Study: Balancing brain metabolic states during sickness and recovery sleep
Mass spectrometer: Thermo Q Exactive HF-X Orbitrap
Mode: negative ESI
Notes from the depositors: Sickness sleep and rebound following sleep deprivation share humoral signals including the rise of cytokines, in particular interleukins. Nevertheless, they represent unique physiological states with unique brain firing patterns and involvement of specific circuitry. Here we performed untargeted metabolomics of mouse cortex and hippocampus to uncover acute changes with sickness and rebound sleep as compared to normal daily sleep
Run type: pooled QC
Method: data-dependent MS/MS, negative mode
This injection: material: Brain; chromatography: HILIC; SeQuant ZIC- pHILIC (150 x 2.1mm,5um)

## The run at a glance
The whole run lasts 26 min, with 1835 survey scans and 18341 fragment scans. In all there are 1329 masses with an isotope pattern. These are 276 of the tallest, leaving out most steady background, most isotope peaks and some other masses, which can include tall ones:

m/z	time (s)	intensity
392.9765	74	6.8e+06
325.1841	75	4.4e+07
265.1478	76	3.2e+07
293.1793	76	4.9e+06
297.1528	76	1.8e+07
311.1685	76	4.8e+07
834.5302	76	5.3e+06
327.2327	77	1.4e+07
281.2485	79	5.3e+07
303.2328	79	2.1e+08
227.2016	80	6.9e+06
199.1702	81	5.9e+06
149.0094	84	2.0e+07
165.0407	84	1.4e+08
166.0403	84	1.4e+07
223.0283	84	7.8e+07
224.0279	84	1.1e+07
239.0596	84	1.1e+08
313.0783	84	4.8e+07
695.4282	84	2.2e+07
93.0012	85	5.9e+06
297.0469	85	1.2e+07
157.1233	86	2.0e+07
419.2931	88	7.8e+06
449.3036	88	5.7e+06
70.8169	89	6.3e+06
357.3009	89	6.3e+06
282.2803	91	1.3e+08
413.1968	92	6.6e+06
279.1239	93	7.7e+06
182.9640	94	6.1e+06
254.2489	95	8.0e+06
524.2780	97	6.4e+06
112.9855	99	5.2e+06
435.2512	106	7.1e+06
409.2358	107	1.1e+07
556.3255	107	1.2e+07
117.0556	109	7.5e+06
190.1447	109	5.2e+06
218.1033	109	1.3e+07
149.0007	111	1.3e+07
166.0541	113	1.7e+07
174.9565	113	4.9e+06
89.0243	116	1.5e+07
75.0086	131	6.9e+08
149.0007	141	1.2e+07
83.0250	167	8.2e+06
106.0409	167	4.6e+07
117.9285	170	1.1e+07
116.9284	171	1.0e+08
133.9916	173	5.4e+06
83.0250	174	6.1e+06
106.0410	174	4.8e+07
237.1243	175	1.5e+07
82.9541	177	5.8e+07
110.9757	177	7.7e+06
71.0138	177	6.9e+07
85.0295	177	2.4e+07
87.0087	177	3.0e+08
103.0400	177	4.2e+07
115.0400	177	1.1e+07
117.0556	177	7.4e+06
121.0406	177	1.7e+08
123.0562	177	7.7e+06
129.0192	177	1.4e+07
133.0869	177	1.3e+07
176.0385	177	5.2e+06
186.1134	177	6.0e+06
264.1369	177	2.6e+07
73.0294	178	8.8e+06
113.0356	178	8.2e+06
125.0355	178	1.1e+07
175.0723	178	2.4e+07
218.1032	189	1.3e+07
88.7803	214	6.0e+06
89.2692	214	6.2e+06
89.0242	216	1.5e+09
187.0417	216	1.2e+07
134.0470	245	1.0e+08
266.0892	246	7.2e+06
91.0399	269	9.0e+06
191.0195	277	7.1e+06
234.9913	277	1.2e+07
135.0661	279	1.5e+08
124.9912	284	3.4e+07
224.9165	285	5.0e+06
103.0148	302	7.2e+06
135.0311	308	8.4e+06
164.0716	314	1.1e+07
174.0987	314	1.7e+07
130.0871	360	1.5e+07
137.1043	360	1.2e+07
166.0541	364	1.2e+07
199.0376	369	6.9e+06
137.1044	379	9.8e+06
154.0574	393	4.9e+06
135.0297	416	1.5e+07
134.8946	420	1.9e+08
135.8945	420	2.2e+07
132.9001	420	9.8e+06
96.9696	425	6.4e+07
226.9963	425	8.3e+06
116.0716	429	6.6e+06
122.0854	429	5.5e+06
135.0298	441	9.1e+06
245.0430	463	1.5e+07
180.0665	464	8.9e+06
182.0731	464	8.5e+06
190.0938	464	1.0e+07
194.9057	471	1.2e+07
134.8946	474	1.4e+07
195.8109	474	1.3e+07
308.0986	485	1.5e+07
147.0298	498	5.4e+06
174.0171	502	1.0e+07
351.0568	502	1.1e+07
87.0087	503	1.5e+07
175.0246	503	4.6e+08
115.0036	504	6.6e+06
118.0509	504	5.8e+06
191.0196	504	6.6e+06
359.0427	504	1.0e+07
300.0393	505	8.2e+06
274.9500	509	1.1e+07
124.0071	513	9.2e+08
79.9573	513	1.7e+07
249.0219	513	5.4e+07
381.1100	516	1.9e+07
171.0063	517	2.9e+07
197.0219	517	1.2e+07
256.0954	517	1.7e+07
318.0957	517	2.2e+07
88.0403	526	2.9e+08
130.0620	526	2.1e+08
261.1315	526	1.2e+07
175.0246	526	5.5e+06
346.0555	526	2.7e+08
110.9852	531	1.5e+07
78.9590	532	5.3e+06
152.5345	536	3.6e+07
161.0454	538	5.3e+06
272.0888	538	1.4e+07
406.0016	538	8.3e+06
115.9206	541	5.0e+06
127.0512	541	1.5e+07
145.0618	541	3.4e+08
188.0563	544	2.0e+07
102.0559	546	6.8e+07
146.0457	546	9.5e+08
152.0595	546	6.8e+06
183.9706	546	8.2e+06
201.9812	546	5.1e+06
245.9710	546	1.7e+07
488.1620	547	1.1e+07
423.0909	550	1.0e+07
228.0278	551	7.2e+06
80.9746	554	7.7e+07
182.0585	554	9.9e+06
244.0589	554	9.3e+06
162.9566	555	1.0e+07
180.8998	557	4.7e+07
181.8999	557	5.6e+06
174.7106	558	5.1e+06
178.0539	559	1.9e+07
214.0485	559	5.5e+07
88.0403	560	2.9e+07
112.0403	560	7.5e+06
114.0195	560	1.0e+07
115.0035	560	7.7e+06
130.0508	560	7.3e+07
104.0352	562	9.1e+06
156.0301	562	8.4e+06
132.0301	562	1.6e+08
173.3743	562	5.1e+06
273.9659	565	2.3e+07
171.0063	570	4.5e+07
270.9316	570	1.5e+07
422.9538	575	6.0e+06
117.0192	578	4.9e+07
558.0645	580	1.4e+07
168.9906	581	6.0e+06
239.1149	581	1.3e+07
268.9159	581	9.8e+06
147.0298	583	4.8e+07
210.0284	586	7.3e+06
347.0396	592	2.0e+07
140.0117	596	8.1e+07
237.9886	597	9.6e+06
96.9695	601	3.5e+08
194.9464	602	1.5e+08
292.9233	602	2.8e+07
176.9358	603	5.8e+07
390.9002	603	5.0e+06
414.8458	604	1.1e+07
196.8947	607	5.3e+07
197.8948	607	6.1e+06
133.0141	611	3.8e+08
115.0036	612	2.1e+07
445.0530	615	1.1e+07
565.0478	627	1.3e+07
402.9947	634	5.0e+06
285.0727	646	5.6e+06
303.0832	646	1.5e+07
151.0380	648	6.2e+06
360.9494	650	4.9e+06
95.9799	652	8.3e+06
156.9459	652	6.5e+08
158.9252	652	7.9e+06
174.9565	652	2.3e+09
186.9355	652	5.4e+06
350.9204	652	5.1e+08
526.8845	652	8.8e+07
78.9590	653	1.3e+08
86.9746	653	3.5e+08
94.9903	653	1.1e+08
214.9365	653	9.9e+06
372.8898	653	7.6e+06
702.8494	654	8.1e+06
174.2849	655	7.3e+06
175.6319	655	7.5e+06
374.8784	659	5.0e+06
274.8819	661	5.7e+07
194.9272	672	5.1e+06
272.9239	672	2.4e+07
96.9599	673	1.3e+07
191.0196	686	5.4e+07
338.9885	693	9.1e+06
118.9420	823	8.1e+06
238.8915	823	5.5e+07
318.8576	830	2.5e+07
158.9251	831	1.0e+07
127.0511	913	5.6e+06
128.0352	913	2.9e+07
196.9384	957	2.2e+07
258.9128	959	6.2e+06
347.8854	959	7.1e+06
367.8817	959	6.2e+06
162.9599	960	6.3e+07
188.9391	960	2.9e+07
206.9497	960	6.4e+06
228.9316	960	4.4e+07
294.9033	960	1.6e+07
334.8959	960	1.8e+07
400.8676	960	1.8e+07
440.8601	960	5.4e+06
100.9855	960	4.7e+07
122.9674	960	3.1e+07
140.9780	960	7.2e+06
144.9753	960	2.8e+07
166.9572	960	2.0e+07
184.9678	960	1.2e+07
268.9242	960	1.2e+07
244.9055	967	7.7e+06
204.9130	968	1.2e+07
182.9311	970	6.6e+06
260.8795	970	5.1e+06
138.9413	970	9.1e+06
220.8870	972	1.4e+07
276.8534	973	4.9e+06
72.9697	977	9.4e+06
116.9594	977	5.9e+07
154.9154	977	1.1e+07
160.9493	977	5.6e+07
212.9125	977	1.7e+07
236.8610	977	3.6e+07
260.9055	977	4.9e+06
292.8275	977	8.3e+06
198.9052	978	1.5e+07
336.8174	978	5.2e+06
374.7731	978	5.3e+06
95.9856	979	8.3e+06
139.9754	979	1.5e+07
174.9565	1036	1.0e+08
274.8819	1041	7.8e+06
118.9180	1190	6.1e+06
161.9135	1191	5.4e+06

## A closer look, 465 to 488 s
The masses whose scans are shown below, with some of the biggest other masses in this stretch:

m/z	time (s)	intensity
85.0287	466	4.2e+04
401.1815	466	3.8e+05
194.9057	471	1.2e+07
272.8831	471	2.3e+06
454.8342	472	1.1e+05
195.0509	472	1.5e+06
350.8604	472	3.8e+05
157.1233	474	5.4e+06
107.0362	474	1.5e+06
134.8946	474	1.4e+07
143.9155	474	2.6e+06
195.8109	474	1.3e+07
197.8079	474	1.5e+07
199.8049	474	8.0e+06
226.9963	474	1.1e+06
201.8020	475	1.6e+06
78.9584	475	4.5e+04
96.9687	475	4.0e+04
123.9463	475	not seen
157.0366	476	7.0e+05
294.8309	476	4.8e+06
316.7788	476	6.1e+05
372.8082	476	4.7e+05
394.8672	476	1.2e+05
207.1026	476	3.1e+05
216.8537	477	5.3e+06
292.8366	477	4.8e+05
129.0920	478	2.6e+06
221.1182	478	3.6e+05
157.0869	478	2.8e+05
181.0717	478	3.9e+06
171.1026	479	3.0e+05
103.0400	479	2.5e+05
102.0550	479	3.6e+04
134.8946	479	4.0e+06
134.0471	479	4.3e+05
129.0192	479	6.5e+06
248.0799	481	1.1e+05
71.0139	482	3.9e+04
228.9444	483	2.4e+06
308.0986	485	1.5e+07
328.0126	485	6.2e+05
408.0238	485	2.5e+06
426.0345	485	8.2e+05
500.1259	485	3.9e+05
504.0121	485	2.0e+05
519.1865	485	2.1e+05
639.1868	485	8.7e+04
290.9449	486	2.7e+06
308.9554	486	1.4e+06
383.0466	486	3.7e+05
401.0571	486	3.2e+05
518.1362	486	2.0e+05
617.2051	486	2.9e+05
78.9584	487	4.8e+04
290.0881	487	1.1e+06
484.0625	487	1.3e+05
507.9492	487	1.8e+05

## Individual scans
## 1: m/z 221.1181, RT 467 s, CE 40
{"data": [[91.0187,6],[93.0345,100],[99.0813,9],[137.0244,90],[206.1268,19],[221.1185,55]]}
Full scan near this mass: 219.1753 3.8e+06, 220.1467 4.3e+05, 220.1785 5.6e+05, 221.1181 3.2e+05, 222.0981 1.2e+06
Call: [M-H]- of C13H18O3; a weak lead is Hexyl salicylate, CCCCCCOC(=O)c1ccccc1O or something close to it. Confidence 0.51. Class: Benzene and substituted derivatives.
Structure candidates for C13H18O3 [M-H]-, most likely first:
  Hexyl salicylate, CCCCCCOC(=O)c1ccccc1O, p=0.39
  not listed, p=0.61
Fragment ions:
  93.0345: C6H5O-
  99.0813: C6H11O-
  137.0244: C7H5O3- loss of C6H12
  221.1185: C13H17O3- precursor

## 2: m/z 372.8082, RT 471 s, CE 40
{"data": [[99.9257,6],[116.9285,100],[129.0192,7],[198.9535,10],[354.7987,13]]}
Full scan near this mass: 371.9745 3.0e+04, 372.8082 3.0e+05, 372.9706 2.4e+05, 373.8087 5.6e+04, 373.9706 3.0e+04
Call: Reads as inorganic or metal-containing ion. Confidence 0.80.

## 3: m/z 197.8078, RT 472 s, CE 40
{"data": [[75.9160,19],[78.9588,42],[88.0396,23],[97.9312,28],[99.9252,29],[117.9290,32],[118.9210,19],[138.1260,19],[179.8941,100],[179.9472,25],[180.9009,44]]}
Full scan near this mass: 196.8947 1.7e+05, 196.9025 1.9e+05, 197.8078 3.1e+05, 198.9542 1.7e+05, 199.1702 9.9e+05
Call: Reads as inorganic or metal-containing ion. Confidence 0.65.

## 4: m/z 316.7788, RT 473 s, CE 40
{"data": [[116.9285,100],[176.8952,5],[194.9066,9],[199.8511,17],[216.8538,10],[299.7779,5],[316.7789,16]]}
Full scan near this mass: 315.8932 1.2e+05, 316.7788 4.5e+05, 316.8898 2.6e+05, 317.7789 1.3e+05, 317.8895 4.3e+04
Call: Reads as inorganic or metal-containing ion. Confidence 0.80.

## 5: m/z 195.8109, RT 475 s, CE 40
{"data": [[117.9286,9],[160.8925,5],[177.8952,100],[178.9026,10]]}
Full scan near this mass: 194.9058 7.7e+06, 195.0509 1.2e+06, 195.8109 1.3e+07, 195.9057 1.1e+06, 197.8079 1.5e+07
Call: Reads as inorganic or metal-containing ion. Confidence 0.80.

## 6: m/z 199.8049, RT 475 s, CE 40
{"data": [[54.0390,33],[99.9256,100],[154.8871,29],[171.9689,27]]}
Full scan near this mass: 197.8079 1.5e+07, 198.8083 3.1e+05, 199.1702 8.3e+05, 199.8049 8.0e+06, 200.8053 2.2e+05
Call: Reads as inorganic or metal-containing ion. Confidence 0.65.

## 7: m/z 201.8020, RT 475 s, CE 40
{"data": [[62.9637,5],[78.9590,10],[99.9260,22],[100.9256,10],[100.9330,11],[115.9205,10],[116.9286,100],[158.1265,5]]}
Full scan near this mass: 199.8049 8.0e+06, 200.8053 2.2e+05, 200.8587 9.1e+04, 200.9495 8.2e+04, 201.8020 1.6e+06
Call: Reads as inorganic or metal-containing ion. Confidence 0.80.

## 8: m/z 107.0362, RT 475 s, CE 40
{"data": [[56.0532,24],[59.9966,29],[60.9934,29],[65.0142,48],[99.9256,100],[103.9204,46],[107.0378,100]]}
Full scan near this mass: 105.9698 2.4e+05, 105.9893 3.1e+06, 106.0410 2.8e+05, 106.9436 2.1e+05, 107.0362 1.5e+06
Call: Best ion formula, uncertain: C4H3N4-.

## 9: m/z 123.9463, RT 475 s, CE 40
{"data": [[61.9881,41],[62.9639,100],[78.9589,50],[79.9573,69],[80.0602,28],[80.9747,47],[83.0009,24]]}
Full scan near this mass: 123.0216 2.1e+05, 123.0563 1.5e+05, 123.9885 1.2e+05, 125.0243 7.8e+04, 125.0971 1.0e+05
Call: Reads as inorganic or metal-containing ion. Confidence 0.65.

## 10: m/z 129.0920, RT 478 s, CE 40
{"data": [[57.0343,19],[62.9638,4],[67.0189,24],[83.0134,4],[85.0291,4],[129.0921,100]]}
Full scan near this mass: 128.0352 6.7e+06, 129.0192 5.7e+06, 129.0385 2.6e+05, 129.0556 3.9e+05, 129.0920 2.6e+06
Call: Ion C7H13O2-, likely [M-H]- of C7H14O2; structure open. Confidence 0.97. Class: Fatty Acyls.
Fragment ions:
  57.0343: C3H5O- loss of C4H8O
  67.0189: C4H3O-
  85.0291: C4H5O2- loss of C3H8
  129.0921: C7H13O2- precursor

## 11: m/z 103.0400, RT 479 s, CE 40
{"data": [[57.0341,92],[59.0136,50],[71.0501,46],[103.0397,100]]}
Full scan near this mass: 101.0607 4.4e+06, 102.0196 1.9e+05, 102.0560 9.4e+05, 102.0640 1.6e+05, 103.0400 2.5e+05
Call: The ion is C4H7O3-. Confidence 1.00.
Fragment ions:
  57.0341: C3H5O- loss of CH2O2
  59.0136: C2H3O2- loss of C2H4O
  103.0397: C4H7O3- precursor

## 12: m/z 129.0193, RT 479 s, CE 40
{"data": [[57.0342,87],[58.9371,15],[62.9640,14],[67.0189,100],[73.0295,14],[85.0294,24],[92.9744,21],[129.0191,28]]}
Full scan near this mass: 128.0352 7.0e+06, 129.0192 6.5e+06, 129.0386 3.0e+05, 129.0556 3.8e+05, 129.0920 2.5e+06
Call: The ion is C5H5O4-. Confidence 1.00.
Fragment ions:
  57.0342: C3H5O- loss of C2O3
  67.0189: C4H3O- loss of CH2O3
  73.0295: C3H5O2- loss of C2O2
  85.0294: C4H5O2- loss of CO2
  129.0191: C5H5O4- precursor

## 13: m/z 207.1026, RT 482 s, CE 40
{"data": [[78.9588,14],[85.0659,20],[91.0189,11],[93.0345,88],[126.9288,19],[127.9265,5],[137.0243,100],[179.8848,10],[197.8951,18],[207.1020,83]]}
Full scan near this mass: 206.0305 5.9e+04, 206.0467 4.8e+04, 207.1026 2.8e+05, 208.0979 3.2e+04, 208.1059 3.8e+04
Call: Ion C12H15O3-, likely [M-H]- of C12H16O3; structure open. Confidence 1.00. Class: Benzene and substituted derivatives.
Structure candidates for C12H16O3 [M-H]-, most likely first:
  Isoamyl salicylate, CC(C)CCOC(=O)c1ccccc1O, p=0.32
  Amyl salicylate, CCCCCOC(=O)c1ccccc1O, p=0.21
  2-methylbutyl 2-hydroxybenzoate, CCC(C)COC(=O)c1ccccc1O, p=0.04
  not listed, p=0.43
Fragment ions:
  85.0659: C5H9O-
  93.0345: C6H5O-
  137.0243: C7H5O3- loss of C5H10
  207.1020: C12H15O3- precursor

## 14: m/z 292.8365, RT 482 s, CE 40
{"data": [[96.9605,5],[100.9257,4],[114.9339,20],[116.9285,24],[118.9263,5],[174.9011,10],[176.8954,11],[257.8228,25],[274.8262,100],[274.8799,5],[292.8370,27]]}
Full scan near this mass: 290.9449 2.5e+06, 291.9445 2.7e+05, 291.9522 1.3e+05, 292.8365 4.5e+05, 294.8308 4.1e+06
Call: Reads as inorganic or metal-containing ion. Confidence 0.80.

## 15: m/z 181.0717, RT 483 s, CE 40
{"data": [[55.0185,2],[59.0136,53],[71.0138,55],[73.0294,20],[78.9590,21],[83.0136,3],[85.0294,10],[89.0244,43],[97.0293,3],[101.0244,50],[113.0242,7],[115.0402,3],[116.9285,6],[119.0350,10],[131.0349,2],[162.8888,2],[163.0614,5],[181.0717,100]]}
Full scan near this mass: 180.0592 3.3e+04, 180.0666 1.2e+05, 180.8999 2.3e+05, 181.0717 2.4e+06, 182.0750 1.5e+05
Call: Formula C6H14O6, ion [M-H]-. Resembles Mannitol (C(O)C(O)C(O)C(O)C(O)CO) but not peak for peak; possibly an isomer.
Fragment ions:
  55.0185: C3H3O-
  59.0136: C2H3O2-
  71.0138: C3H3O2-
  73.0294: C3H5O2-
  83.0136: C4H3O2-
  85.0294: C4H5O2-
  89.0244: C3H5O3- loss of C3H8O3
  97.0293: C5H5O2-
  101.0244: C4H5O3-
  113.0242: C5H5O3-
  115.0402: C5H7O3-
  119.0350: C4H7O4- loss of C2H6O2
  131.0349: C5H7O4-
  163.0614: C6H11O5- loss of H2O
  181.0717: C6H13O6- precursor

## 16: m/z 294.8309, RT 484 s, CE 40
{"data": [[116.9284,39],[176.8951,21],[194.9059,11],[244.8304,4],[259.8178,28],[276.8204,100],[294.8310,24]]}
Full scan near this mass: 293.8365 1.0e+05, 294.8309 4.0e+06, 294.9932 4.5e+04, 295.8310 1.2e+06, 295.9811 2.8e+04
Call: Reads as inorganic or metal-containing ion. Confidence 0.80.

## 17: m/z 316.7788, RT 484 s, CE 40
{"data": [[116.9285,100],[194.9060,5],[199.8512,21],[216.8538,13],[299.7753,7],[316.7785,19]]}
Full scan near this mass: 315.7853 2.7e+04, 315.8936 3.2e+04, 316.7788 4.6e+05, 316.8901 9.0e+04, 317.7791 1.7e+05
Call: Reads as inorganic or metal-containing ion. Confidence 0.80.

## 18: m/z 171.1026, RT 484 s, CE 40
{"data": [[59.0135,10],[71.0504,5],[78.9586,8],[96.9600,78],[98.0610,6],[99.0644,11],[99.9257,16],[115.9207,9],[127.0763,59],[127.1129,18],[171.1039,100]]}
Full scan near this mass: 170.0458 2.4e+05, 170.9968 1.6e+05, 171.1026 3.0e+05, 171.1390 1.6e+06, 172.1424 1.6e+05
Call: Best ion formula, uncertain: C9H15O3-. The spectrum may be mixed.

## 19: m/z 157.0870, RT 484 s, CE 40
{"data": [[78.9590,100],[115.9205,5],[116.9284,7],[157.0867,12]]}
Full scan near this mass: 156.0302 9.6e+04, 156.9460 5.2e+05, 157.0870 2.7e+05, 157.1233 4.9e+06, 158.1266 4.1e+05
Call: Reads as inorganic or metal-containing ion. Confidence 0.80. The spectrum may be mixed.

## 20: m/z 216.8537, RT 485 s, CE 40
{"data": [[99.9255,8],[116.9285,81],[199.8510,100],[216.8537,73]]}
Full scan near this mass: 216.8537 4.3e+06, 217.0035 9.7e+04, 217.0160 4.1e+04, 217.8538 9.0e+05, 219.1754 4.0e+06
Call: Reads as inorganic or metal-containing ion. Confidence 0.80.

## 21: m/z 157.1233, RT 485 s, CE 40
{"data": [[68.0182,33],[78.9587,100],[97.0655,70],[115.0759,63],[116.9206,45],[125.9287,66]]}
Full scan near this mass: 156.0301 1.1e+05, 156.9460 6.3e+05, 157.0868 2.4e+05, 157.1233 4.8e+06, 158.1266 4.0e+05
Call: Ion C9H17O2-, likely [M-H]- of C9H18O2; structure open. Much of the strong signal is not assigned to this ion.

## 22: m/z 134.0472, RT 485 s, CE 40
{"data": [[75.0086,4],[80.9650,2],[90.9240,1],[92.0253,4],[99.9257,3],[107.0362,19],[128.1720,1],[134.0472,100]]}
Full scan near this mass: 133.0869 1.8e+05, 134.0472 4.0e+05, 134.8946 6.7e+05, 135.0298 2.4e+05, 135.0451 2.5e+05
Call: The ion is C5H4N5-. A better scan would help confirm this. Confidence 0.98.
Fragment ions:
  92.0253: C4H2N3- loss of CH2N2
  107.0362: C4H3N4- loss of HCN
  134.0472: C5H4N5- precursor

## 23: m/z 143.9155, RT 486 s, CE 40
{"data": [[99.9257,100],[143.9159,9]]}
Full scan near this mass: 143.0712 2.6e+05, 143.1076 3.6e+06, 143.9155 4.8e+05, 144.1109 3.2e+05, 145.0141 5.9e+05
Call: Reads as inorganic or metal-containing ion. Confidence 0.65.

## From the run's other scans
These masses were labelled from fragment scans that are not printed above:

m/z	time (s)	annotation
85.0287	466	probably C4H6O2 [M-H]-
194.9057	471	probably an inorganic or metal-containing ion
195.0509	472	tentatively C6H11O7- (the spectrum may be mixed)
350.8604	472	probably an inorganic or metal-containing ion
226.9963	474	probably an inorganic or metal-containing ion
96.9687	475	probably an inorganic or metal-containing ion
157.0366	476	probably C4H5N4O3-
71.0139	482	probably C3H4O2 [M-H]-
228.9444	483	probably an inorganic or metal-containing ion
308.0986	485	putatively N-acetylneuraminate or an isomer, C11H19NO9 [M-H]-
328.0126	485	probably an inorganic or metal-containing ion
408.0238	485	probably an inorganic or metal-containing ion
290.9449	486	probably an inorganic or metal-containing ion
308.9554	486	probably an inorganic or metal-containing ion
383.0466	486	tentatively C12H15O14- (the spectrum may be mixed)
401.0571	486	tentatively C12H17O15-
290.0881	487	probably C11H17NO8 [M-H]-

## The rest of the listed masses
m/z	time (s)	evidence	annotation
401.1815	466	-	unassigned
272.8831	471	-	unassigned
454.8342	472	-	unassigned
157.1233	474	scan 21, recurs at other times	probably C9H18O2 [M-H]- (the spectrum may be mixed) (perhaps background, or a peak's tail)
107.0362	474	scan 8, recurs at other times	tentatively C4H3N4- (perhaps background, or a peak's tail)
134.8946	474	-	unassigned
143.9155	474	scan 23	probably an inorganic or metal-containing ion
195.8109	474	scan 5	probably an inorganic or metal-containing ion
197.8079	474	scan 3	probably an inorganic or metal-containing ion
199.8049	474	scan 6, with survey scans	probably an isotope peak of 197.8079
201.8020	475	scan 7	probably an inorganic or metal-containing ion
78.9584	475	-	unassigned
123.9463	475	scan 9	probably an inorganic or metal-containing ion (not in the survey scan, so doubtful)
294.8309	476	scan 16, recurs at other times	probably an inorganic or metal-containing ion (perhaps background, or a peak's tail)
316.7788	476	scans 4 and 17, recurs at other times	probably an inorganic or metal-containing ion (perhaps background, or a peak's tail)
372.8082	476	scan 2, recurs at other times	probably an inorganic or metal-containing ion (perhaps background, or a peak's tail)
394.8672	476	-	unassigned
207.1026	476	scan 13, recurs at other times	probably C12H16O3 [M-H]- (perhaps background, or a peak's tail)
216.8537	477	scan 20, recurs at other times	probably an inorganic or metal-containing ion (perhaps background, or a peak's tail)
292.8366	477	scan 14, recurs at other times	probably an inorganic or metal-containing ion (perhaps background, or a peak's tail)
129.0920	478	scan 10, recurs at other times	probably C7H14O2 [M-H]- (perhaps background, or a peak's tail)
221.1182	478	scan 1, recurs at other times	tentatively Hexyl salicylate or an isomer, C13H18O3 [M-H]- (perhaps background, or a peak's tail)
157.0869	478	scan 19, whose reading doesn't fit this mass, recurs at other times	unassigned (perhaps background, or a peak's tail)
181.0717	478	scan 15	tentatively Mannitol or an isomer, C6H14O6 [M-H]-
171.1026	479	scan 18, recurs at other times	tentatively C9H15O3- (the spectrum may be mixed) (perhaps background, or a peak's tail)
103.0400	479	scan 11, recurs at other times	C4H7O3- (perhaps background, or a peak's tail)
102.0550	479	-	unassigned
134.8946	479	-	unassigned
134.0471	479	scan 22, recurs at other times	probably C5H4N5- (perhaps background, or a peak's tail)
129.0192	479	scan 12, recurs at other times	C5H5O4- (perhaps background, or a peak's tail)
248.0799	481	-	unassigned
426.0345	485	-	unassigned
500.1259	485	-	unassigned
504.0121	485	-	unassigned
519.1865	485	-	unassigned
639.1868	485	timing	probably [2M+Na-2H]- of the molecule that gives 308.0986 (putatively N-acetylneuraminate or an isomer)
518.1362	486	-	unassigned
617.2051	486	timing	probably [2M-H]- of the molecule that gives 308.0986 (putatively N-acetylneuraminate or an isomer)
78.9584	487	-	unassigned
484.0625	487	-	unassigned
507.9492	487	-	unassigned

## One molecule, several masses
- At 485 s, 3 masses probably come from one molecule, putatively N-acetylneuraminate or an isomer (C11H19NO9): 308.0986 [M-H]-, 617.2051 [2M-H]- and 639.1868 [2M+Na-2H]-.